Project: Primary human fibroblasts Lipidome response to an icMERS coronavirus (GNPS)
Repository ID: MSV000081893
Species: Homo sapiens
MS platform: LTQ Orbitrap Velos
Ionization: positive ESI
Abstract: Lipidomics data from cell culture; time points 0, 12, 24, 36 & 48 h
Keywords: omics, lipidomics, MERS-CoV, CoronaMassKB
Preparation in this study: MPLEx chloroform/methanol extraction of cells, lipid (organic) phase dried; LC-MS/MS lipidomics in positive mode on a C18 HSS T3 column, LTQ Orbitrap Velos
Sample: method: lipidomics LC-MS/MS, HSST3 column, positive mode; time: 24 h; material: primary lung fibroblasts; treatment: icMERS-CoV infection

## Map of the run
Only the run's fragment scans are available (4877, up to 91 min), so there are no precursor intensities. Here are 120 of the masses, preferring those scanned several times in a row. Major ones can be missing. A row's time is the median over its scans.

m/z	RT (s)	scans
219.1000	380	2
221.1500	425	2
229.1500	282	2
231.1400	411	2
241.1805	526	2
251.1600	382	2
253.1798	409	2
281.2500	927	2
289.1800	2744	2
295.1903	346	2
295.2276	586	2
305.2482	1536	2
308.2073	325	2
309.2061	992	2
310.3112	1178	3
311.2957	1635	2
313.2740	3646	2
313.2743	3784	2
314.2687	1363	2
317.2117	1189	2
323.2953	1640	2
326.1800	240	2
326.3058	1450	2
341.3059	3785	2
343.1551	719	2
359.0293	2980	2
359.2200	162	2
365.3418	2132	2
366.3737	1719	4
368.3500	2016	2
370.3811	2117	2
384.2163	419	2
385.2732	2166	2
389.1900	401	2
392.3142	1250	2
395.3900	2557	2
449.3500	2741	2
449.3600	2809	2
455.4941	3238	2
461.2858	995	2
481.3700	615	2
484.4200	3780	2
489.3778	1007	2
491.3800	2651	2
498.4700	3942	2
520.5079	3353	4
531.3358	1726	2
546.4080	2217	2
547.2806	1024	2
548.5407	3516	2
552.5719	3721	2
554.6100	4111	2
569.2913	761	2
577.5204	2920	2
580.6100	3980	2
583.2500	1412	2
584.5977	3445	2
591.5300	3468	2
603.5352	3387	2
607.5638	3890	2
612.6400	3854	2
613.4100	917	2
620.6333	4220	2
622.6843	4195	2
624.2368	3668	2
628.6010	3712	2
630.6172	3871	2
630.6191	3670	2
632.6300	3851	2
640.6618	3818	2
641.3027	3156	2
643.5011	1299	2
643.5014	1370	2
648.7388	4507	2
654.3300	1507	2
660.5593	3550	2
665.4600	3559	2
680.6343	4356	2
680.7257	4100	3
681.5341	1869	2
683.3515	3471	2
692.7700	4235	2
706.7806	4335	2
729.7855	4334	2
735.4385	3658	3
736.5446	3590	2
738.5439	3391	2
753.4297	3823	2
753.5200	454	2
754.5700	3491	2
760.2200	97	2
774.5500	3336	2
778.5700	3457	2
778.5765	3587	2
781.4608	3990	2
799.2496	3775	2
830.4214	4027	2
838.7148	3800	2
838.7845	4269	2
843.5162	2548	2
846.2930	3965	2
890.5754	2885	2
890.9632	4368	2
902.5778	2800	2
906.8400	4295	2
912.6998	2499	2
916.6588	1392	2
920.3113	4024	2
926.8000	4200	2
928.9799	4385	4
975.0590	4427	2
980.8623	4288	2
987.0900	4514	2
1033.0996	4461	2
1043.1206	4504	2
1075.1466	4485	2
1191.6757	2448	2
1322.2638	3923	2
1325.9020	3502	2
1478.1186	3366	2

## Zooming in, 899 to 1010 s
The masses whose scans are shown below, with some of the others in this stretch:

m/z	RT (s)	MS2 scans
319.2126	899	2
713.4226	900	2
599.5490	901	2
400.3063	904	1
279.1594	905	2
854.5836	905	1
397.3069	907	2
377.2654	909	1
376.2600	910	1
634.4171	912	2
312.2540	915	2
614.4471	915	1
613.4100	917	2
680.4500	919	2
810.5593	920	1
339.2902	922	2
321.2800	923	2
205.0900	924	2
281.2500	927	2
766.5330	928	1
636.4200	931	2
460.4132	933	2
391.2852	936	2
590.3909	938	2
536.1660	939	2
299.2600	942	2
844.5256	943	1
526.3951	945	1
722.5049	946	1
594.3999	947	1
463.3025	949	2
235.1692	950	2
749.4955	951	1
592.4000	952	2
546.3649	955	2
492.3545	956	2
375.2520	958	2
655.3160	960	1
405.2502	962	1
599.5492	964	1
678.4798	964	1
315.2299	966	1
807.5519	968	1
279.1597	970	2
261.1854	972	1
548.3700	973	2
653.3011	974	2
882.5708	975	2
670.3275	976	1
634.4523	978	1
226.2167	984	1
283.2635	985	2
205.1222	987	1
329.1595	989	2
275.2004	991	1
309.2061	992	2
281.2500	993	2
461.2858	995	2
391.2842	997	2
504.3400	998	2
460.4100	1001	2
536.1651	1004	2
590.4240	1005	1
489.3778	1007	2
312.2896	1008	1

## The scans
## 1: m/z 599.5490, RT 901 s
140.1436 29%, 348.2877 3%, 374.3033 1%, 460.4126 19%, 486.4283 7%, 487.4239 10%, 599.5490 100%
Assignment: Ion C35H67N8+, likely [M+H]+ of C35H66N8; structure open. Class: Organonitrogen compounds.
Peak formulas, by exact mass:
  140.1436 C9H18N+
  348.2877 C18H34N7+
  374.3033 C20H36N7+
  460.4126 C26H50N7+ (C9H17N lost)
  486.4283 C28H52N7+ (C7H15N lost)
  487.4239 C27H51N8+ (C8H16 lost)
  599.5490 precursor
Structure candidates for C35H66N8 [M+H]+, most likely first:
  CC(C)(C)CC(C)(C)Nc1nc2nc(n1)N(C1CC(C)(C)NC(C)(C)C1)CCCCCCN2C1CC(C)(C)NC(C)(C)C1: 0.25
  Cc1nc(NC2CCCCC2)nc(N(CCCCCCN(C)C2CC(C)(C)NC(C)(C)C2)C2CC(C)(C)NC(C)(C)C2)n1: 0.06
  other: 0.69

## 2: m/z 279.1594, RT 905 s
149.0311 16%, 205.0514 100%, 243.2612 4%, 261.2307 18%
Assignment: Ion formula C16H23O4+; adduct and structure open. Much of the strong signal is not assigned to this ion.

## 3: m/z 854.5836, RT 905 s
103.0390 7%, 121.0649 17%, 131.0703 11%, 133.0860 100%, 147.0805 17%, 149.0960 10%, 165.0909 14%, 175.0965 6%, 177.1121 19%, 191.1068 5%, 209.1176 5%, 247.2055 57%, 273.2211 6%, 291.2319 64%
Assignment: [M+NH4]+ of C43H80O15; a weak lead is CCCCCCCCCc1ccc(OCCOCCOCCOCCOCCOCCOCCOCCOCCOCCOCCOCCOCCOCCO)cc1 or something close to it. Class: Phenol ethers.
Peak formulas, by exact mass:
  103.0390 C4H7O3+
  121.0649 C8H9O+
  131.0703 C6H11O3+
  133.0860 C6H13O3+
  147.0805 C10H11O+
  149.0960 C10H13O+
  165.0909 C10H13O2+
  175.0965 C8H15O4+
  177.1121 C8H17O4+
  191.1068 C12H15O2+
  209.1176 C12H17O3+
  247.2055 C17H27O+
  273.2211 C19H29O+
  291.2319 C19H31O2+
Structure candidates for C43H80O15 [M+NH4]+, most likely first:
  CCCCCCCCCc1ccc(OCCOCCOCCOCCOCCOCCOCCOCCOCCOCCOCCOCCOCCOCCO)cc1: 0.15
  CCC(C)CCC(CC)c1ccc(OCCOCCOCCOCCOCCOCCOCCOCCOCCOCCOCCOCCOCCOCCO)cc1: 0.04
  CCCCCCC(C)(C)c1ccc(OCCOCCOCCOCCOCCOCCOCCOCCOCCOCCOCCOCCOCCOCCO)cc1: 0.03
  other: 0.78

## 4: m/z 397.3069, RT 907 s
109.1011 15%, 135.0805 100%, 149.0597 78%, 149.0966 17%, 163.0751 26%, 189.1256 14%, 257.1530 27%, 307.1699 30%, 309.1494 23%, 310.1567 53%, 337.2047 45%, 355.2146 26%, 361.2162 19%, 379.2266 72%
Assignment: By mass alone: 109.1011 C8H13+.

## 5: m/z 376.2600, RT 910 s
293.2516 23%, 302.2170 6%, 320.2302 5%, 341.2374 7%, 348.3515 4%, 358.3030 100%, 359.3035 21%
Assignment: Ion formula C21H34N3O3+; adduct and structure open. A better scan would help confirm this.

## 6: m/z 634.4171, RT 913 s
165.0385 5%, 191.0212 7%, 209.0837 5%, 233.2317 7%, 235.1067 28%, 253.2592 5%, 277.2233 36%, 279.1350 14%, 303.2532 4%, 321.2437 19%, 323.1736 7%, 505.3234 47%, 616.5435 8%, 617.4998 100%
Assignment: Ion formula C32H60NO11+; adduct and structure open. A better scan would help confirm this.
Peak formulas, by exact mass:
  165.0385 C5H9O6+
  303.2532 C17H35O4+
  321.2437 C20H33O3+

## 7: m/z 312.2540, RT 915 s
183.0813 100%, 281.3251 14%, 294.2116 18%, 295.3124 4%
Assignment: Best ion formula, uncertain: C18H34NO3+. A better scan would help confirm this. Much of the strong signal is not assigned to this ion.

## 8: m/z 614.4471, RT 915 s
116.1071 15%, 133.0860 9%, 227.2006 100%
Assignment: [M+NH4]+ of C30H60O11; a weak lead is CCCCCCCCCCCC(=O)OCCOCCOCCOCCOCCOCCOCCOCCOCCO or something close to it. Class: Fatty Acyls.
Peak formulas, by exact mass:
  133.0860 C6H13O3+
  227.2006 C14H27O2+

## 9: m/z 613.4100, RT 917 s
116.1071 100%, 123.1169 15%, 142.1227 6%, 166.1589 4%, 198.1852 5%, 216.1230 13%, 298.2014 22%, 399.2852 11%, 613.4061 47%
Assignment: Ion C32H57N2O9+, likely [M+H]+ of C32H56N2O9; structure open.
Peak formulas, by exact mass:
  116.1071 C6H14NO+
  123.1169 C9H15+
  142.1227 C8H16NO+
  166.1589 C11H20N+
  198.1852 C12H24NO+
  216.1230 C10H18NO4+
  298.2014 C16H28NO4+
  399.2852 C21H39N2O5+
  613.4061 precursor

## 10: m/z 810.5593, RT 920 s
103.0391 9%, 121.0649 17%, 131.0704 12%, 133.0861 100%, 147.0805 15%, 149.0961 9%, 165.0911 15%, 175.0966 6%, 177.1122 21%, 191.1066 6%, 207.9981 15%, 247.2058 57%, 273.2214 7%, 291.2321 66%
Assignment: [M+NH4]+ of C41H76O14; a weak lead is CCCCCCCCCc1ccc(OCCOCCOCCOCCOCCOCCOCCOCCOCCOCCOCCOCCOCCO)cc1 or something close to it. Class: Phenol ethers.
Peak formulas, by exact mass:
  103.0391 C4H7O3+
  121.0649 C8H9O+
  131.0704 C6H11O3+
  133.0861 C6H13O3+
  147.0805 C10H11O+
  149.0961 C10H13O+
  165.0911 C10H13O2+
  175.0966 C8H15O4+
  177.1122 C8H17O4+
  191.1066 C12H15O2+
  247.2058 C17H27O+
  273.2214 C19H29O+
  291.2321 C19H31O2+
Structure candidates for C41H76O14 [M+NH4]+, most likely first:
  CCCCCCCCCc1ccc(OCCOCCOCCOCCOCCOCCOCCOCCOCCOCCOCCOCCOCCO)cc1: 0.28
  CCC(C)CCC(CC)c1ccc(OCCOCCOCCOCCOCCOCCOCCOCCOCCOCCOCCOCCOCCO)cc1: 0.06
  CCCCCCC(C)(C)c1ccc(OCCOCCOCCOCCOCCOCCOCCOCCOCCOCCOCCOCCOCCO)cc1: 0.05
  CCCCCC(C)(CC)c1ccc(OCCOCCOCCOCCOCCOCCOCCOCCOCCOCCOCCOCCOCCO)cc1: 0.04
  other: 0.57

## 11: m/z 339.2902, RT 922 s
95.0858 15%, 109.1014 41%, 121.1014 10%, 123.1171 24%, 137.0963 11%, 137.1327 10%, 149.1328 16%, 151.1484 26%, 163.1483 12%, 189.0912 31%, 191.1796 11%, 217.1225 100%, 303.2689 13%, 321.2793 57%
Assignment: Ion formula C21H39O3+; adduct and structure open.
Peak formulas, by exact mass:
  95.0858 C7H11+
  109.1014 C8H13+
  121.1014 C9H13+
  123.1171 C9H15+
  137.0963 C9H13O+
  137.1327 C10H17+
  149.1328 C11H17+ (C10H22O3 lost)
  151.1484 C11H19+ (C10H20O3 lost)
  163.1483 C12H19+ (C9H20O3 lost)
  191.1796 C14H23+ (C7H16O3 lost)
  303.2689 C21H35O+ (2 H2O lost)
  321.2793 C21H37O2+ (H2O lost)

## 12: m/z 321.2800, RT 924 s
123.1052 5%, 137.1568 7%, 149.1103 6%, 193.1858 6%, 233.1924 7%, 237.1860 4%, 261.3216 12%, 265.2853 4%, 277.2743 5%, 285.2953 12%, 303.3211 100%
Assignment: Ion formula C21H37O2+; adduct and structure open. A better scan would help confirm this. Much of the strong signal is not assigned to this ion.

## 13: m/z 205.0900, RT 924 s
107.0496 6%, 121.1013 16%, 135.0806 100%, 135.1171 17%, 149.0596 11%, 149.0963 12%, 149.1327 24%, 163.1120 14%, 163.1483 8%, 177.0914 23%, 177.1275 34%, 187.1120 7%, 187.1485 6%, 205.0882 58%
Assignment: Best ion formula, uncertain: C9H17O3S+. The call may need more than this one scan.

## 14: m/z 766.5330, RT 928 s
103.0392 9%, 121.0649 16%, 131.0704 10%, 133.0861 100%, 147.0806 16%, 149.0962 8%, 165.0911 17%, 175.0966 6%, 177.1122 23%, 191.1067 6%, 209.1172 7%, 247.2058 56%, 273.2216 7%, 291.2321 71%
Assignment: [M+NH4]+ of C39H72O13; a weak lead is CCCCCCCCCc1ccc(OCCOCCOCCOCCOCCOCCOCCOCCOCCOCCOCCOCCO)cc1 or something close to it. Class: Phenol ethers.
Peak formulas, by exact mass:
  103.0392 C4H7O3+
  121.0649 C8H9O+
  131.0704 C6H11O3+
  133.0861 C6H13O3+
  147.0806 C10H11O+
  149.0962 C10H13O+
  165.0911 C10H13O2+
  175.0966 C8H15O4+
  177.1122 C8H17O4+
  191.1067 C12H15O2+
  209.1172 C12H17O3+
  247.2058 C17H27O+
  273.2216 C19H29O+
  291.2321 C19H31O2+
Structure candidates for C39H72O13 [M+NH4]+, most likely first:
  CCCCCCCCCc1ccc(OCCOCCOCCOCCOCCOCCOCCOCCOCCOCCOCCOCCO)cc1: 0.25
  CCC(C)CCC(CC)c1ccc(OCCOCCOCCOCCOCCOCCOCCOCCOCCOCCOCCOCCO)cc1: 0.04
  CCCCCCC(C)(C)c1ccc(OCCOCCOCCOCCOCCOCCOCCOCCOCCOCCOCCOCCO)cc1: 0.03
  other: 0.68

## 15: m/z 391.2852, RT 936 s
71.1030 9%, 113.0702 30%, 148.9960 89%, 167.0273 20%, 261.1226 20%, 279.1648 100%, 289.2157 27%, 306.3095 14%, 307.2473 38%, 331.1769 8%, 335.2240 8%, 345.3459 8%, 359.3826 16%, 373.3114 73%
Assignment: Best ion formula, uncertain: C24H39O4+. Much of the strong signal is not assigned to this ion.

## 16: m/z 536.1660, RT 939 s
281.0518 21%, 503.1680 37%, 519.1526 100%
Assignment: Likely siloxane background ion. A better scan would help confirm this.

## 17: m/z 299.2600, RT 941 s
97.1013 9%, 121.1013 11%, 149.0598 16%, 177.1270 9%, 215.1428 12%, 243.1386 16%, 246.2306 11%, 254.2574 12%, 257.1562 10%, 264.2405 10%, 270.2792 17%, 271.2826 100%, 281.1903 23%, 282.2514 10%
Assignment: By mass alone: 97.1013 C7H13+.

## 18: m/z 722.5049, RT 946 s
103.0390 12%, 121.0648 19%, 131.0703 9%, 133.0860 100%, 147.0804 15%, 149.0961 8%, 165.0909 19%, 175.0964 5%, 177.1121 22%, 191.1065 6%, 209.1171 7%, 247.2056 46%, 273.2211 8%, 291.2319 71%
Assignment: [M+NH4]+ of C37H68O12; a weak lead is CCCCCCCCCc1ccc(OCCOCCOCCOCCOCCOCCOCCOCCOCCOCCOCCO)cc1 or something close to it. Class: Phenol ethers.
Peak formulas, by exact mass:
  103.0390 C4H7O3+
  121.0648 C8H9O+
  131.0703 C6H11O3+
  133.0860 C6H13O3+
  147.0804 C10H11O+
  149.0961 C10H13O+
  165.0909 C10H13O2+
  175.0964 C8H15O4+
  177.1121 C8H17O4+
  191.1065 C12H15O2+
  209.1171 C12H17O3+
  247.2056 C17H27O+
  273.2211 C19H29O+
  291.2319 C19H31O2+
Structure candidates for C37H68O12 [M+NH4]+, most likely first:
  CCCCCCCCCc1ccc(OCCOCCOCCOCCOCCOCCOCCOCCOCCOCCOCCO)cc1: 0.28
  CCCCCCC(C)(C)c1ccc(OCCOCCOCCOCCOCCOCCOCCOCCOCCOCCOCCO)cc1: 0.05
  CCC(C)CCC(CC)c1ccc(OCCOCCOCCOCCOCCOCCOCCOCCOCCOCCOCCO)cc1: 0.05
  CCCCCC(C)(CC)c1ccc(OCCOCCOCCOCCOCCOCCOCCOCCOCCOCCOCCO)cc1: 0.04
  other: 0.58

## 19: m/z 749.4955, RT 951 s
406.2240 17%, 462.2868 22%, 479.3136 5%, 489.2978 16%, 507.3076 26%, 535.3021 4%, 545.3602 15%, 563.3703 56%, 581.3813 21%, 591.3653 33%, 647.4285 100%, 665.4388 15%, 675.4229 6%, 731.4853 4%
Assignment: Tentative formulas, best first: C41H69N2O10+, score 0.25.

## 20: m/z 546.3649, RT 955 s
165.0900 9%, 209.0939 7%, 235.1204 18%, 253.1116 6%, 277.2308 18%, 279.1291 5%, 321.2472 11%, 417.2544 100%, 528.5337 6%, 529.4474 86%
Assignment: Best ion formula, uncertain: C28H52NO9+. A better scan would help confirm this. Much of the strong signal is not assigned to this ion.

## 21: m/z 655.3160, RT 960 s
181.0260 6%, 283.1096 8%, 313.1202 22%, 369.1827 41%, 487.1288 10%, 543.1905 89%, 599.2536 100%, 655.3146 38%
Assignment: Losses from the precursor: C4H8 to 599.2536. Tentative formulas, best first: C40H44N2NaO5+, score 0.42.

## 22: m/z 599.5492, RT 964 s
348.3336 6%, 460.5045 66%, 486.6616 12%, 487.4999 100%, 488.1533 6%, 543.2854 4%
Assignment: Ion C35H67N8+, likely [M+H]+ of C35H66N8; structure open. A better scan would help confirm this.
Structure candidates for C35H66N8 [M+H]+, most likely first:
  CC(C)(C)CC(C)(C)Nc1nc2nc(n1)N(C1CC(C)(C)NC(C)(C)C1)CCCCCCN2C1CC(C)(C)NC(C)(C)C1: 0.20
  Cc1nc(NC2CCCCC2)nc(N(CCCCCCN(C)C2CC(C)(C)NC(C)(C)C2)C2CC(C)(C)NC(C)(C)C2)n1: 0.05
  other: 0.75

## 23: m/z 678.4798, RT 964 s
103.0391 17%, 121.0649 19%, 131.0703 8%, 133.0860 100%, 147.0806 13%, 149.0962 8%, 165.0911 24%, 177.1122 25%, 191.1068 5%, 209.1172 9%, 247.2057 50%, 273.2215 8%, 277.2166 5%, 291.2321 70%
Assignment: [M+NH4]+ of C35H64O11; a weak lead is CCCCCCCCCc1ccc(OCCOCCOCCOCCOCCOCCOCCOCCOCCOCCO)cc1 or something close to it. Class: Phenol ethers.
Peak formulas, by exact mass:
  103.0391 C4H7O3+
  121.0649 C8H9O+
  131.0703 C6H11O3+
  133.0860 C6H13O3+
  147.0806 C10H11O+
  149.0962 C10H13O+
  165.0911 C10H13O2+
  177.1122 C8H17O4+
  191.1068 C12H15O2+
  209.1172 C12H17O3+
  247.2057 C17H27O+
  273.2215 C19H29O+
  277.2166 C18H29O2+
  291.2321 C19H31O2+
Structure candidates for C35H64O11 [M+NH4]+, most likely first:
  CCCCCCCCCc1ccc(OCCOCCOCCOCCOCCOCCOCCOCCOCCOCCO)cc1: 0.22
  CC(C)CC(C)CC(C)c1ccc(OCCOCCOCCOCCOCCOCCOCCOCCOCCOCCO)cc1: 0.06
  CCC(C)CCC(CC)c1ccc(OCCOCCOCCOCCOCCOCCOCCOCCOCCOCCO)cc1: 0.06
  CCCCCCC(C)(C)c1ccc(OCCOCCOCCOCCOCCOCCOCCOCCOCCOCCO)cc1: 0.04
  CC(C)CCCCCCc1ccc(OCCOCCOCCOCCOCCOCCOCCOCCOCCOCCO)cc1: 0.03
  other: 0.59

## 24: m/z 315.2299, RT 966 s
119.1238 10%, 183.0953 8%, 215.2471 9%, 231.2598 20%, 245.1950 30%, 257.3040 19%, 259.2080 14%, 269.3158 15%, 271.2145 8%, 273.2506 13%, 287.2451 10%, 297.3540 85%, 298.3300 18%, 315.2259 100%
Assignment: No confident match or formula.

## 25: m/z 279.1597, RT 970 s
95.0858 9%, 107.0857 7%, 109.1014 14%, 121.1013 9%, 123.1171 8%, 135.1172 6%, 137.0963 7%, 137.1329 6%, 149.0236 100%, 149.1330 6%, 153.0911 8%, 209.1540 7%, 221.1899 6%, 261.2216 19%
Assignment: Ion C16H23O4+, likely [M+H]+ of C16H22O4; structure open. Class: Benzene and substituted derivatives.
Peak formulas, by exact mass:
  95.0858 C7H11+ (C9H12O4 lost)
  107.0857 C8H11+ (C8H12O4 lost)
  109.1014 C8H13+ (C8H10O4 lost)
  121.1013 C9H13+ (C7H10O4 lost)
  123.1171 C9H15+ (C7H8O4 lost)
  135.1172 C10H15+ (C6H8O4 lost)
  137.0963 C9H13O+ (C7H10O3 lost)
  137.1329 C10H17+ (C6H6O4 lost)
  149.0236 C8H5O3+ (C8H18O lost)
  149.1330 C11H17+ (C5H6O4 lost)
  153.0911 C9H13O2+ (C7H10O2 lost)
  209.1540 C13H21O2+ (C3H2O2 lost)
Structure candidates for C16H22O4 [M+H]+, most likely first:
  Dibutyl phthalate, CCCCOC(=O)c1ccccc1C(=O)OCCCC: 0.17
  Diisobutyl phthalate, CC(C)COC(=O)c1ccccc1C(=O)OCC(C)C: 0.14
  MEHP, CCCCC(CC)COC(=O)c1ccccc1C(=O)O: 0.08
  Octyl hydrogen phthalate, CCCCCCCCOC(=O)c1ccccc1C(=O)O: 0.08
  other: 0.53

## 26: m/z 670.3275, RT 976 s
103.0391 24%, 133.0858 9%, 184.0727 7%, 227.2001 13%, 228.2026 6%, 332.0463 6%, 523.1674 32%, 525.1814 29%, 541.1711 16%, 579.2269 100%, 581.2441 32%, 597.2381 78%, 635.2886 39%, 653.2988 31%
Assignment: Losses from the precursor: NH3 to 653.2988, H2O + NH3 to 635.2886. By mass alone: 103.0391 C4H7O3+.

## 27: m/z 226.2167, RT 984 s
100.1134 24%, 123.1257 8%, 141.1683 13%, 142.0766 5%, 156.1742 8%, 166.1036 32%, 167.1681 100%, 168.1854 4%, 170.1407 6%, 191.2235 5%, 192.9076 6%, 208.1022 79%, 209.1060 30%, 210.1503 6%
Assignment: Best ion formula, uncertain: C14H28NO+. Much of the strong signal is not assigned to this ion.

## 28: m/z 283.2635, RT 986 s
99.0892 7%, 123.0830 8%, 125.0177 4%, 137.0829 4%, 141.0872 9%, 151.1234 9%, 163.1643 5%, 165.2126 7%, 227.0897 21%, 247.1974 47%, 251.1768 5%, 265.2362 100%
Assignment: Best ion formula, uncertain: C18H35O2+. Much of the strong signal is not assigned to this ion.

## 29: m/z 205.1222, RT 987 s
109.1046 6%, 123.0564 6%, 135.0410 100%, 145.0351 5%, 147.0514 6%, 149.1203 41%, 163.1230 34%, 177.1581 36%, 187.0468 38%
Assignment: Best ion formula, uncertain: C13H17O2+. A better scan would help confirm this. Much of the strong signal is not assigned to this ion.

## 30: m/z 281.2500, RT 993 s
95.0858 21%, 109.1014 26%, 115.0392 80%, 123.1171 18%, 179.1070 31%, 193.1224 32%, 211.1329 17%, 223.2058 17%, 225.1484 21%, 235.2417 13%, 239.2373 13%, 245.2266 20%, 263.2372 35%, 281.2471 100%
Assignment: Ion formula C18H33O2+; adduct and structure open.
Peak formulas, by exact mass:
  95.0858 C7H11+ (C11H22O2 lost)
  109.1014 C8H13+ (C10H20O2 lost)
  123.1171 C9H15+ (C9H18O2 lost)
  223.2058 C15H27O+ (C3H6O lost)
  235.2417 C17H31+ (CH2O2 lost)
  239.2373 C16H31O+ (C2H2O lost)
  245.2266 C18H29+ (2 H2O lost)
  263.2372 C18H31O+ (H2O lost)
  281.2471 precursor

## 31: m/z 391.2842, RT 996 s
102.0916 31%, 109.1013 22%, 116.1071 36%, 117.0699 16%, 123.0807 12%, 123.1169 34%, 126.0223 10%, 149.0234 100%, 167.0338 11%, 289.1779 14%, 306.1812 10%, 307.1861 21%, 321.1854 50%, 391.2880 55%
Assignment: Best ion formula, uncertain: C24H39O4+. Class: Benzene and substituted derivatives.
Peak formulas, by exact mass:
  109.1013 C8H13+
  117.0699 C9H9+
  123.0807 C8H11O+
  123.1169 C9H15+
  149.0234 C8H5O3+
  167.0338 C8H7O4+
  289.1779 C18H25O3+ (C6H14O lost)
  306.1812 C18H26O4+•
  391.2880 precursor
Structure candidates for C24H38O4 [M+H]+, most likely first:
  Di-n-2-propylpentylphthalate, CCCC(CCC)COC(=O)c1ccccc1C(=O)OCC(CCC)CCC: 0.04
  CCCCCCCCCCOC(=O)c1ccccc1C(=O)OC(CC)C(C)C: 0.04
  1-O-decyl 2-O-hexan-3-yl benzene-1,2-dicarboxylate, CCCCCCCCCCOC(=O)c1ccccc1C(=O)OC(CC)CCC: 0.04
  other: 0.88

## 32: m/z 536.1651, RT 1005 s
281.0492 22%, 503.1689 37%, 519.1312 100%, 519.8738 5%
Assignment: Likely siloxane background ion. A better scan would help confirm this.

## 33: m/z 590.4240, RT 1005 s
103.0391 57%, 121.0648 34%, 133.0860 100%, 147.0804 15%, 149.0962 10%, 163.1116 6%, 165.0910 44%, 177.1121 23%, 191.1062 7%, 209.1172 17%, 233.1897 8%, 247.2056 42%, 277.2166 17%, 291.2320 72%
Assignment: [M+NH4]+ of C31H56O9; a weak lead is CCCCCCCCCc1ccc(OCCOCCOCCOCCOCCOCCOCCOCCO)cc1 or something close to it.
Peak formulas, by exact mass:
  103.0391 C4H7O3+
  121.0648 C8H9O+
  147.0804 C10H11O+
  149.0962 C10H13O+
  163.1116 C11H15O+
  165.0910 C10H13O2+
  191.1062 C12H15O2+
  209.1172 C12H17O3+
  233.1897 C16H25O+
  247.2056 C17H27O+
  277.2166 C18H29O2+
  291.2320 C19H31O2+
Structure candidates for C31H56O9 [M+NH4]+, most likely first:
  CCCCCCCCCc1ccc(OCCOCCOCCOCCOCCOCCOCCOCCO)cc1: 0.17
  CCCCCCC(C)(C)c1ccc(OCCOCCOCCOCCOCCOCCOCCOCCO)cc1: 0.11
  other: 0.72

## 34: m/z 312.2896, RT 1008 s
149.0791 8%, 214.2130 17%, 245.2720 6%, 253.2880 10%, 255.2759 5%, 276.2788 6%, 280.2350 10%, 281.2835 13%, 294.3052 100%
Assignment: Best ion formula, uncertain: C19H38NO2+.

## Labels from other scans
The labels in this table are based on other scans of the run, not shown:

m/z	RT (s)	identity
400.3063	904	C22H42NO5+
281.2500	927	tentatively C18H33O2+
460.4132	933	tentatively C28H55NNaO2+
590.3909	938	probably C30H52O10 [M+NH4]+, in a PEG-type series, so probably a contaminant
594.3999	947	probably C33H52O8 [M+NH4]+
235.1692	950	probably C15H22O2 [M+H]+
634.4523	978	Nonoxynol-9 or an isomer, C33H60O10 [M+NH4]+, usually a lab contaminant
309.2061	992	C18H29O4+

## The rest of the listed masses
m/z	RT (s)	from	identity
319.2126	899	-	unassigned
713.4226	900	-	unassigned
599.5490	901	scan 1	probably C35H66N8 [M+H]+
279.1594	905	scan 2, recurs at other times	probably C16H23O4+ (the spectrum may be mixed) (perhaps background, or a peak's tail)
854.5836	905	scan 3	tentatively CCCCCCCCCc1ccc(OCCOCCOCCOCCOCCOCCOCCOCCOCCOCCOCCOCCOCCOCCO)cc1 or an isomer, C43H80O15 [M+NH4]+, usually a lab contaminant
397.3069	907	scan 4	unassigned
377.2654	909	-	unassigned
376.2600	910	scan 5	probably C21H34N3O3+
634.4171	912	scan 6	probably C32H60NO11+, in a PEG-type series, so probably a contaminant
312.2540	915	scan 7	tentatively C18H34NO3+ (the spectrum may be mixed)
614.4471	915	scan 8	tentatively CCCCCCCCCCCC(=O)OCCOCCOCCOCCOCCOCCOCCOCCOCCO or an isomer, C30H60O11 [M+NH4]+, usually a lab contaminant
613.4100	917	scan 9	probably C32H56N2O9 [M+H]+
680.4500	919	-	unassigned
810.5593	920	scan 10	tentatively CCCCCCCCCc1ccc(OCCOCCOCCOCCOCCOCCOCCOCCOCCOCCOCCOCCOCCO)cc1 or an isomer, C41H76O14 [M+NH4]+, usually a lab contaminant
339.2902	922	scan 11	C21H39O3+
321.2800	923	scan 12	probably C21H37O2+ (the spectrum may be mixed)
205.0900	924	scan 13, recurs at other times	tentatively C9H17O3S+ (perhaps background, or a peak's tail)
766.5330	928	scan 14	tentatively CCCCCCCCCc1ccc(OCCOCCOCCOCCOCCOCCOCCOCCOCCOCCOCCOCCO)cc1 or an isomer, C39H72O13 [M+NH4]+, usually a lab contaminant
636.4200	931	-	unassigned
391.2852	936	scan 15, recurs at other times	tentatively C24H39O4+ (the spectrum may be mixed) (perhaps background, or a peak's tail)
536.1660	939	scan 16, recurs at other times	probably a siloxane background ion (perhaps background, or a peak's tail)
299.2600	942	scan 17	unassigned
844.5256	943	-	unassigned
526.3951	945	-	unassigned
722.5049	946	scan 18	tentatively CCCCCCCCCc1ccc(OCCOCCOCCOCCOCCOCCOCCOCCOCCOCCOCCO)cc1 or an isomer, C37H68O12 [M+NH4]+, usually a lab contaminant
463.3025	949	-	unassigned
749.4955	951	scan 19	unassigned
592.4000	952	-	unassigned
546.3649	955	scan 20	tentatively C28H52NO9+ (the spectrum may be mixed), in a PEG-type series, so probably a contaminant
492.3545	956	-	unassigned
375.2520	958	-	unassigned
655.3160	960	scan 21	unassigned
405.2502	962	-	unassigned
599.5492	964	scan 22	probably C35H66N8 [M+H]+
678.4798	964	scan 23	tentatively CCCCCCCCCc1ccc(OCCOCCOCCOCCOCCOCCOCCOCCOCCOCCO)cc1 or an isomer, C35H64O11 [M+NH4]+, usually a lab contaminant
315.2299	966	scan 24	unassigned
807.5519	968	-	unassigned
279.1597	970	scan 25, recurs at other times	probably C16H22O4 [M+H]+ (perhaps background, or a peak's tail)
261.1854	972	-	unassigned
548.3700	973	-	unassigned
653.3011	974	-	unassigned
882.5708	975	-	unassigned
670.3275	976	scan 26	unassigned
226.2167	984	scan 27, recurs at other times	tentatively C14H28NO+ (the spectrum may be mixed) (perhaps background, or a peak's tail)
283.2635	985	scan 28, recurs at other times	tentatively C18H35O2+ (the spectrum may be mixed) (perhaps background, or a peak's tail)
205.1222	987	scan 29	tentatively C13H17O2+ (the spectrum may be mixed)
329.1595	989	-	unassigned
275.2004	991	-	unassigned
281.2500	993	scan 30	C18H33O2+
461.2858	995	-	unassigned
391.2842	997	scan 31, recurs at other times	tentatively C24H39O4+ (perhaps background, or a peak's tail)
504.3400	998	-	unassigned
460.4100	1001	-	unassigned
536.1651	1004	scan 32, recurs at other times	probably a siloxane background ion (perhaps background, or a peak's tail)
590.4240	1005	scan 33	tentatively CCCCCCCCCc1ccc(OCCOCCOCCOCCOCCOCCOCCOCCO)cc1 or an isomer, C31H56O9 [M+NH4]+, usually a lab contaminant
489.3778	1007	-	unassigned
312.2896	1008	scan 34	tentatively C19H38NO2+